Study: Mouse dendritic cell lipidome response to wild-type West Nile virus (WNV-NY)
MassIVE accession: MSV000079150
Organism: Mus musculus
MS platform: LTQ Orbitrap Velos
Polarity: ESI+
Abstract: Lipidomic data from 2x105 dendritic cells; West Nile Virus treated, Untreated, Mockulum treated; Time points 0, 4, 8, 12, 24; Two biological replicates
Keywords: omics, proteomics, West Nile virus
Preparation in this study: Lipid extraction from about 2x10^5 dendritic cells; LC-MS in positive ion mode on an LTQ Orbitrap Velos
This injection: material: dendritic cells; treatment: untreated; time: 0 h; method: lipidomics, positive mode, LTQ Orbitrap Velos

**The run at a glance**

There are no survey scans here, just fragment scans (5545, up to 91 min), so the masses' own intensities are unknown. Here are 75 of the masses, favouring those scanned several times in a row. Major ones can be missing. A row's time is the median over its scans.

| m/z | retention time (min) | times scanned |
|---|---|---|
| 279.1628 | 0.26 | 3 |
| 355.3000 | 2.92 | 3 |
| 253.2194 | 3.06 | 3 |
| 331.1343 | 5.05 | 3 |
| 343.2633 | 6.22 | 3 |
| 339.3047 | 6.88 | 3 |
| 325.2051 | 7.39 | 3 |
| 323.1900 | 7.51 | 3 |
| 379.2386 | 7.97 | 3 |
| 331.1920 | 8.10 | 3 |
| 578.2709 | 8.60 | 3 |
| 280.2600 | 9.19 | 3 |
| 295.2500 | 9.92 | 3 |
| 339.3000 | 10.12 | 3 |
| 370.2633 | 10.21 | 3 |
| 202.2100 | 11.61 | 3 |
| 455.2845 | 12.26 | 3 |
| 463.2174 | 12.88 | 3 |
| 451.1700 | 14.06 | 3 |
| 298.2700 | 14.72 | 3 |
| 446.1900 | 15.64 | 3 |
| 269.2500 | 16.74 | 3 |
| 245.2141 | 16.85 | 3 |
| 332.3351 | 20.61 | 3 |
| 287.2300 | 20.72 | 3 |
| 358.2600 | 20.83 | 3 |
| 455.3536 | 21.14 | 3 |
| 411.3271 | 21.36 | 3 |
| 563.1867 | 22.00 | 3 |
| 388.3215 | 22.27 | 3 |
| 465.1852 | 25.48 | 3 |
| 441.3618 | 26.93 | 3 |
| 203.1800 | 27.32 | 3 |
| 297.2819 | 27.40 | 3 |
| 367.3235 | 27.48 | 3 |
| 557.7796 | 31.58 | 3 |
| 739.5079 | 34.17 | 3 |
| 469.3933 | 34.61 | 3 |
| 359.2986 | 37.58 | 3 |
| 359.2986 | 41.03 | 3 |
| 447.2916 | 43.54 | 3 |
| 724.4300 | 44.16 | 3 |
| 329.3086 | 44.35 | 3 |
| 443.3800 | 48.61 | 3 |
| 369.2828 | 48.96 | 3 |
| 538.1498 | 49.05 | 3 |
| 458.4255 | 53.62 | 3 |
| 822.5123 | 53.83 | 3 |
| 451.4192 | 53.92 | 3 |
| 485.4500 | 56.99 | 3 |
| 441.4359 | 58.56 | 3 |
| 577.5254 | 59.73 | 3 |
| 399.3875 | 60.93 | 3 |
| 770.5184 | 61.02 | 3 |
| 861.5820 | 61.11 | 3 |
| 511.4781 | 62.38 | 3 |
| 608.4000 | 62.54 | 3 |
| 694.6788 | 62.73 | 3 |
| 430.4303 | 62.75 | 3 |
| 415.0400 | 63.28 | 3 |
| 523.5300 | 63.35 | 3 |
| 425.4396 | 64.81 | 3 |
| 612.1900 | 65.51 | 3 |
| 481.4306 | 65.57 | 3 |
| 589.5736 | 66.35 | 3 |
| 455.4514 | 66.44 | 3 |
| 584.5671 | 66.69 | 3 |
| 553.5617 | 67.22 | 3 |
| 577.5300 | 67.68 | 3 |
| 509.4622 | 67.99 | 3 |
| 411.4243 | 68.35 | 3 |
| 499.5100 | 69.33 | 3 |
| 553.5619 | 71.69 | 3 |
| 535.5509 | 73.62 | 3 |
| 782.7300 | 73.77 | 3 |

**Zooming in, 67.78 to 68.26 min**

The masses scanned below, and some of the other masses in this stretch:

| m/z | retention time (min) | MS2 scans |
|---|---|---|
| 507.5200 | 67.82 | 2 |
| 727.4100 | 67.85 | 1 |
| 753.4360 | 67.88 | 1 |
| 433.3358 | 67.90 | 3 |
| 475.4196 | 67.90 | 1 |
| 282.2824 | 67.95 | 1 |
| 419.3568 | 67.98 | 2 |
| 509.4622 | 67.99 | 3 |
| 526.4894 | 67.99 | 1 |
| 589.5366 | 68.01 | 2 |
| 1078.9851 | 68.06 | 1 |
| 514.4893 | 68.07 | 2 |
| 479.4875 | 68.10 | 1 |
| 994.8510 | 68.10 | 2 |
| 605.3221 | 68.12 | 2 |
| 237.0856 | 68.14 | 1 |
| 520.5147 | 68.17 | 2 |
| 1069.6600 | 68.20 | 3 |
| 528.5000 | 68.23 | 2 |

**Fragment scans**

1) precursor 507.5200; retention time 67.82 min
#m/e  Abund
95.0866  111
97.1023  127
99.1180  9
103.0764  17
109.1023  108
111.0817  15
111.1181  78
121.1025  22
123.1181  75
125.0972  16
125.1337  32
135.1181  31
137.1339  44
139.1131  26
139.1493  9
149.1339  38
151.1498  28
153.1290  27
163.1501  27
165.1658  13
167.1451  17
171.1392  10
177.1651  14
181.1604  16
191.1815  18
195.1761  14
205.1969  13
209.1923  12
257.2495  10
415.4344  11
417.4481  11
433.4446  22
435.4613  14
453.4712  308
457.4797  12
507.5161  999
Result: Best ion formula, uncertain: C34H67O2+. Confidence 0.52.
Peak formulas, by exact mass:
507.5161 precursor
453.4712 C30H61O2+ loss of C4H6
435.4613 C30H59O+ loss of C4H8O
433.4446 C30H57O+ loss of C4H10O
205.1969 C15H25+
195.1761 C13H23O+
191.1815 C14H23+
181.1604 C12H21O+
177.1651 C13H21+
167.1451 C11H19O+
165.1658 C12H21+
163.1501 C12H19+
153.1290 C10H17O+
151.1498 C11H19+
149.1339 C11H17+
139.1131 C9H15O+
137.1339 C10H17+
135.1181 C10H15+
125.1337 C9H17+
125.0972 C8H13O+
123.1181 C9H15+
121.1025 C9H13+
111.1181 C8H15+
111.0817 C7H11O+
109.1023 C8H13+
103.0764 C5H11O2+
97.1023 C7H13+
95.0866 C7H11+

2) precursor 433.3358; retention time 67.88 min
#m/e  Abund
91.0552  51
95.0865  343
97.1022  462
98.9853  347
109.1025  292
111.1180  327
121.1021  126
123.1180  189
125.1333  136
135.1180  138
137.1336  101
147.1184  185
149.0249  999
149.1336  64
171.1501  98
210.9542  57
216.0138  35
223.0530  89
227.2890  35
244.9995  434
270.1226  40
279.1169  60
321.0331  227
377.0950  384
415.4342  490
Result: Best ion formula, uncertain: C27H45O4+. Confidence 0.51.
Peak formulas, by exact mass:
149.1336 C11H17+
149.0249 C8H5O3+
147.1184 C11H15+
137.1336 C10H17+
135.1180 C10H15+
125.1333 C9H17+
123.1180 C9H15+
121.1021 C9H13+
111.1180 C8H15+
109.1025 C8H13+
97.1022 C7H13+
95.0865 C7H11+
91.0552 C7H7+

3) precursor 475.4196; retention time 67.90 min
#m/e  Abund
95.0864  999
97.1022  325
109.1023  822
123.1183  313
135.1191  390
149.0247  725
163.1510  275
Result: Best ion formula, uncertain: C31H55O3+. A better scan would help confirm this. Confidence 0.71.
Peak formulas, by exact mass:
163.1510 C12H19+
135.1191 C10H15+
123.1183 C9H15+
109.1023 C8H13+
97.1022 C7H13+
95.0864 C7H11+
Ranked candidates for C31H54O3 [M+H]+:
CCC(CCC(C)C1CCC2C3CCC4CC(OC(=O)CO)CCC4(C)C3CCC12C)C(C)C, p=7%
CC(=O)OCCC(CCC(C)C1CCC2C3CCC4CCCCC4(CO)C3CCC12C)C(C)C, p=6%
CC(CCC(O)(CO)C(C)C)C1CCC2(C)C3CCC4C(C)(C)C(O)CCC45CC35CCC12C, p=3%
none of these, p=84%

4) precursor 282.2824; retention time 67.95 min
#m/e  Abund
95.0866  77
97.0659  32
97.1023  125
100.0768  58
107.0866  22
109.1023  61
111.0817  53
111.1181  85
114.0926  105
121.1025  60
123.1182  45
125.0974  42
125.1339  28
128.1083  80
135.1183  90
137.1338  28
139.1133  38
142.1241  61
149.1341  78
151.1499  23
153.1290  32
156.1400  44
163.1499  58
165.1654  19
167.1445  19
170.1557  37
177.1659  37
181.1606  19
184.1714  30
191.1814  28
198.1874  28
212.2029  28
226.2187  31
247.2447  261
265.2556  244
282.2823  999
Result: Likely the lipid FA 18:1 amide (C18H35NO, [M+H]+). Confidence 0.75.
Peak formulas, by exact mass:
282.2823 precursor
265.2556 C18H33O+ loss of NH3
247.2447 C18H31+ loss of H2O + NH3
226.2187 C14H28NO+ loss of C4H8
212.2029 C13H26NO+ loss of C5H10
198.1874 C12H24NO+ loss of C6H12
184.1714 C11H22NO+ loss of C7H14
181.1606 C12H21O+ loss of C6H15N
170.1557 C10H20NO+ loss of C8H16
167.1445 C11H19O+ loss of C7H17N
165.1654 C12H21+ loss of C6H15NO
156.1400 C9H18NO+ loss of C9H18
153.1290 C10H17O+ loss of C8H19N
151.1499 C11H19+ loss of C7H17NO
149.1341 C11H17+
142.1241 C8H16NO+ loss of C10H20
139.1133 C9H15O+ loss of C9H21N
137.1338 C10H17+ loss of C8H19NO
135.1183 C10H15+
128.1083 C7H14NO+ loss of C11H22
125.1339 C9H17+ loss of C9H19NO
125.0974 C8H13O+ loss of C10H23N
123.1182 C9H15+ loss of C9H21NO
121.1025 C9H13+
114.0926 C6H12NO+ loss of C12H24
111.1181 C8H15+ loss of C10H21NO
111.0817 C7H11O+ loss of C11H25N
109.1023 C8H13+ loss of C10H23NO
107.0866 C8H11+
100.0768 C5H10NO+ loss of C13H26
97.1023 C7H13+ loss of C11H23NO
97.0659 C6H9O+ loss of C12H27N
95.0866 C7H11+ loss of C11H25NO

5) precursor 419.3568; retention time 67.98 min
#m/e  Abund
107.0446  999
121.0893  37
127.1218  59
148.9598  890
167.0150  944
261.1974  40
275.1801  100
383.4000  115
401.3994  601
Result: The ion is C27H47O3+. A better scan would help confirm this. Much of the strong signal is not assigned to this ion.

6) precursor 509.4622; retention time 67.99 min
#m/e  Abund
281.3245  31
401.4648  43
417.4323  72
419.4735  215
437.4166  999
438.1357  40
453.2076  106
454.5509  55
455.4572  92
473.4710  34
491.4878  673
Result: Best ion formula, uncertain: C32H61O4+. A better scan would help confirm this. Confidence 0.90.
Peak formulas, by exact mass:
437.4166 C32H53+

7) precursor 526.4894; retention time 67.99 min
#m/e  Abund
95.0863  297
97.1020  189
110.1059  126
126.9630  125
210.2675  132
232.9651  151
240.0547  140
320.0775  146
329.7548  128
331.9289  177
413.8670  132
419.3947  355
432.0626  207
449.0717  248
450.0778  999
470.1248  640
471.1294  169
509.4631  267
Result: Best ion formula, uncertain: C32H64NO4+. Another ion of the same compound would help confirm this.

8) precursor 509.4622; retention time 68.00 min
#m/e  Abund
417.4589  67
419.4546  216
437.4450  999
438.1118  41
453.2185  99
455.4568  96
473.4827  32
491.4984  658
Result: Best ion formula, uncertain: C32H61O4+. A better scan would help confirm this. Confidence 0.90.
Peak formulas, by exact mass:
437.4450 C29H57O2+ loss of C3H4O2

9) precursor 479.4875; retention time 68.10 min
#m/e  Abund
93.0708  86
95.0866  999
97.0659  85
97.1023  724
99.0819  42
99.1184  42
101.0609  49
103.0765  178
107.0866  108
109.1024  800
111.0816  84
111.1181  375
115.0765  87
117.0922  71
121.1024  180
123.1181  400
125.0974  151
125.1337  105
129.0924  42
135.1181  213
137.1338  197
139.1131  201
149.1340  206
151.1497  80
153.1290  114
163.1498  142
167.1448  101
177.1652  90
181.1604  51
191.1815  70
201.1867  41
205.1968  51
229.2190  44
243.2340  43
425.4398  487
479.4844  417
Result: Best ion formula, uncertain: C32H63O2+. Confidence 0.58.
Peak formulas, by exact mass:
479.4844 precursor
425.4398 C28H57O2+ loss of C4H6
243.2340 C15H31O2+
229.2190 C14H29O2+
205.1968 C15H25+
201.1867 C12H25O2+
191.1815 C14H23+
181.1604 C12H21O+
177.1652 C13H21+
167.1448 C11H19O+
163.1498 C12H19+
153.1290 C10H17O+
151.1497 C11H19+
149.1340 C11H17+
139.1131 C9H15O+
137.1338 C10H17+
135.1181 C10H15+
129.0924 C7H13O2+
125.1337 C9H17+
125.0974 C8H13O+
123.1181 C9H15+
121.1024 C9H13+
117.0922 C6H13O2+
115.0765 C6H11O2+
111.1181 C8H15+
111.0816 C7H11O+
109.1024 C8H13+
107.0866 C8H11+
103.0765 C5H11O2+
101.0609 C5H9O2+
99.1184 C7H15+
99.0819 C6H11O+
97.1023 C7H13+
97.0659 C6H9O+
95.0866 C7H11+
93.0708 C7H9+

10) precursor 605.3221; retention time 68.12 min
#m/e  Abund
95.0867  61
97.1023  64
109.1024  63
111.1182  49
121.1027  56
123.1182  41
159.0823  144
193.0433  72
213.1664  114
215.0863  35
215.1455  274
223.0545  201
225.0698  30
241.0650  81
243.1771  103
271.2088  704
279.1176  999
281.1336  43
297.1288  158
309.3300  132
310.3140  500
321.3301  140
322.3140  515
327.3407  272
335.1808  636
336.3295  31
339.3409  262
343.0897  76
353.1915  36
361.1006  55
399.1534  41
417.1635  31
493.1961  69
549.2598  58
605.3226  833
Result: [M+H]+ of C33H50O6P2; best candidate, uncertain: Bis (2,4-di-tert-butylphenyl) pentaerythritol diphosphite, CC(C)(C)c1ccc(OP2OCC3(CO2)COP(Oc2ccc(C(C)(C)C)cc2C(C)(C)C)OC3)c(C(C)(C)C)c1. Confidence 0.65. Class: Benzene and substituted derivatives. A better scan would help confirm this.
Peak formulas, by exact mass:
605.3226 precursor
549.2598 C29H43O6P2+ loss of C4H8
493.1961 C25H35O6P2+ loss of C8H16
399.1534 C19H29O5P2+
361.1006 C15H23O6P2+
343.0897 C15H21O5P2+
271.2088 C19H27O+
243.1771 C17H23O+
215.1455 C15H19O+
213.1664 C16H21+
159.0823 C11H11O+
123.1182 C9H15+
121.1027 C9H13+
111.1182 C8H15+
109.1024 C8H13+
97.1023 C7H13+
95.0867 C7H11+
Ranked candidates for C33H50O6P2 [M+H]+:
Bis (2,4-di-tert-butylphenyl) pentaerythritol diphosphite, CC(C)(C)c1ccc(OP2OCC3(CO2)COP(Oc2ccc(C(C)(C)C)cc2C(C)(C)C)OC3)c(C(C)(C)C)c1, p=65%
none of these, p=35%

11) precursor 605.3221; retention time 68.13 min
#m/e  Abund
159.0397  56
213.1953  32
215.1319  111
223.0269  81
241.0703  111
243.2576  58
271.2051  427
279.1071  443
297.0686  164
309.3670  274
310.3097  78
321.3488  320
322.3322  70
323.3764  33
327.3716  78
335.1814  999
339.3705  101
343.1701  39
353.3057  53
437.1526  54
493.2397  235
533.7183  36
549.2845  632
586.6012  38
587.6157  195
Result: The ion is C33H51O6P2+. A better scan would help confirm this.

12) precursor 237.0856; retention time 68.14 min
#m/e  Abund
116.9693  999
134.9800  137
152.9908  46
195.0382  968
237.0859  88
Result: Probably not a sample metabolite as such: calcium adduct ion, CaC8H21O3S+. A better scan would help confirm this. Confidence 0.69.

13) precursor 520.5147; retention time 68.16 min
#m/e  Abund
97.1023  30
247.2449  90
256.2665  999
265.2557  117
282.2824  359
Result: [M+H]+ of C34H65NO2; a weak lead is N-hexadecanoyloctadec-9-enamide, CCCCCCCCC=CCCCCCCCC(=O)NC(=O)CCCCCCCCCCCCCCC or something close to it. Confidence 0.61.
Peak formulas, by exact mass:
282.2824 C18H36NO+
265.2557 C18H33O+
256.2665 C16H34NO+
247.2449 C18H31+

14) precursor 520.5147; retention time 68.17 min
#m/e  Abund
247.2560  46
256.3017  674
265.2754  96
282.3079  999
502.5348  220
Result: The ion is C34H66NO2+. A better scan would help confirm this. Much of the strong signal is not assigned to this ion.

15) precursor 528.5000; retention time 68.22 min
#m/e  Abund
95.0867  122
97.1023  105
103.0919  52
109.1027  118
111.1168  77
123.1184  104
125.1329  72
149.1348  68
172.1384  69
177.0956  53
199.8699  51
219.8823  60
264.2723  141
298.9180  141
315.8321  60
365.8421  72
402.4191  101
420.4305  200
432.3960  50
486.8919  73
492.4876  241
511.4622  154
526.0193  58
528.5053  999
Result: Best ion formula, uncertain: C32H66NO4+.

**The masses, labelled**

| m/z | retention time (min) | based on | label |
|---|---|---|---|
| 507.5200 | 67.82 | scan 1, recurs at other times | tentatively C34H67O2+ (perhaps background, or a peak's tail) |
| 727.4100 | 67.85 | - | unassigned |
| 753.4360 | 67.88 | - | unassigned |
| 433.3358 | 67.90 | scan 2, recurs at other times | tentatively C27H45O4+ (perhaps background, or a peak's tail) |
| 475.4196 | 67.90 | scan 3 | tentatively C31H55O3+ |
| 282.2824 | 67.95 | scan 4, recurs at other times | likely FA 18:1 amide, C18H35NO [M+H]+, usually a lab contaminant (perhaps background, or a peak's tail) |
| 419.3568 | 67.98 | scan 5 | probably C27H47O3+ (the spectrum may be mixed) |
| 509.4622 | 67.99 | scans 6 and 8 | tentatively C32H61O4+ |
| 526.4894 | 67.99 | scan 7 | tentatively C32H64NO4+ |
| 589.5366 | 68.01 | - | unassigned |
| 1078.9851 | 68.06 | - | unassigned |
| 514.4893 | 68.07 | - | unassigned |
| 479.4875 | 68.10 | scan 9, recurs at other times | tentatively C32H63O2+ (perhaps background, or a peak's tail) |
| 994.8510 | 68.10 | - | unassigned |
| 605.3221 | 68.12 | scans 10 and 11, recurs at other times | tentatively Bis (2,4-di-tert-butylphenyl) pentaerythritol diphosphite, C33H50O6P2 [M+H]+, usually a lab contaminant (perhaps background, or a peak's tail) |
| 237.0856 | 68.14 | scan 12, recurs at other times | probably a calcium adduct ion (perhaps background, or a peak's tail) |
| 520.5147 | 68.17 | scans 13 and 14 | tentatively N-hexadecanoyloctadec-9-enamide or an isomer, C34H65NO2 [M+H]+, usually a lab contaminant |
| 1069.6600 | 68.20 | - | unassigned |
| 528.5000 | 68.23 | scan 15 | tentatively C32H66NO4+ |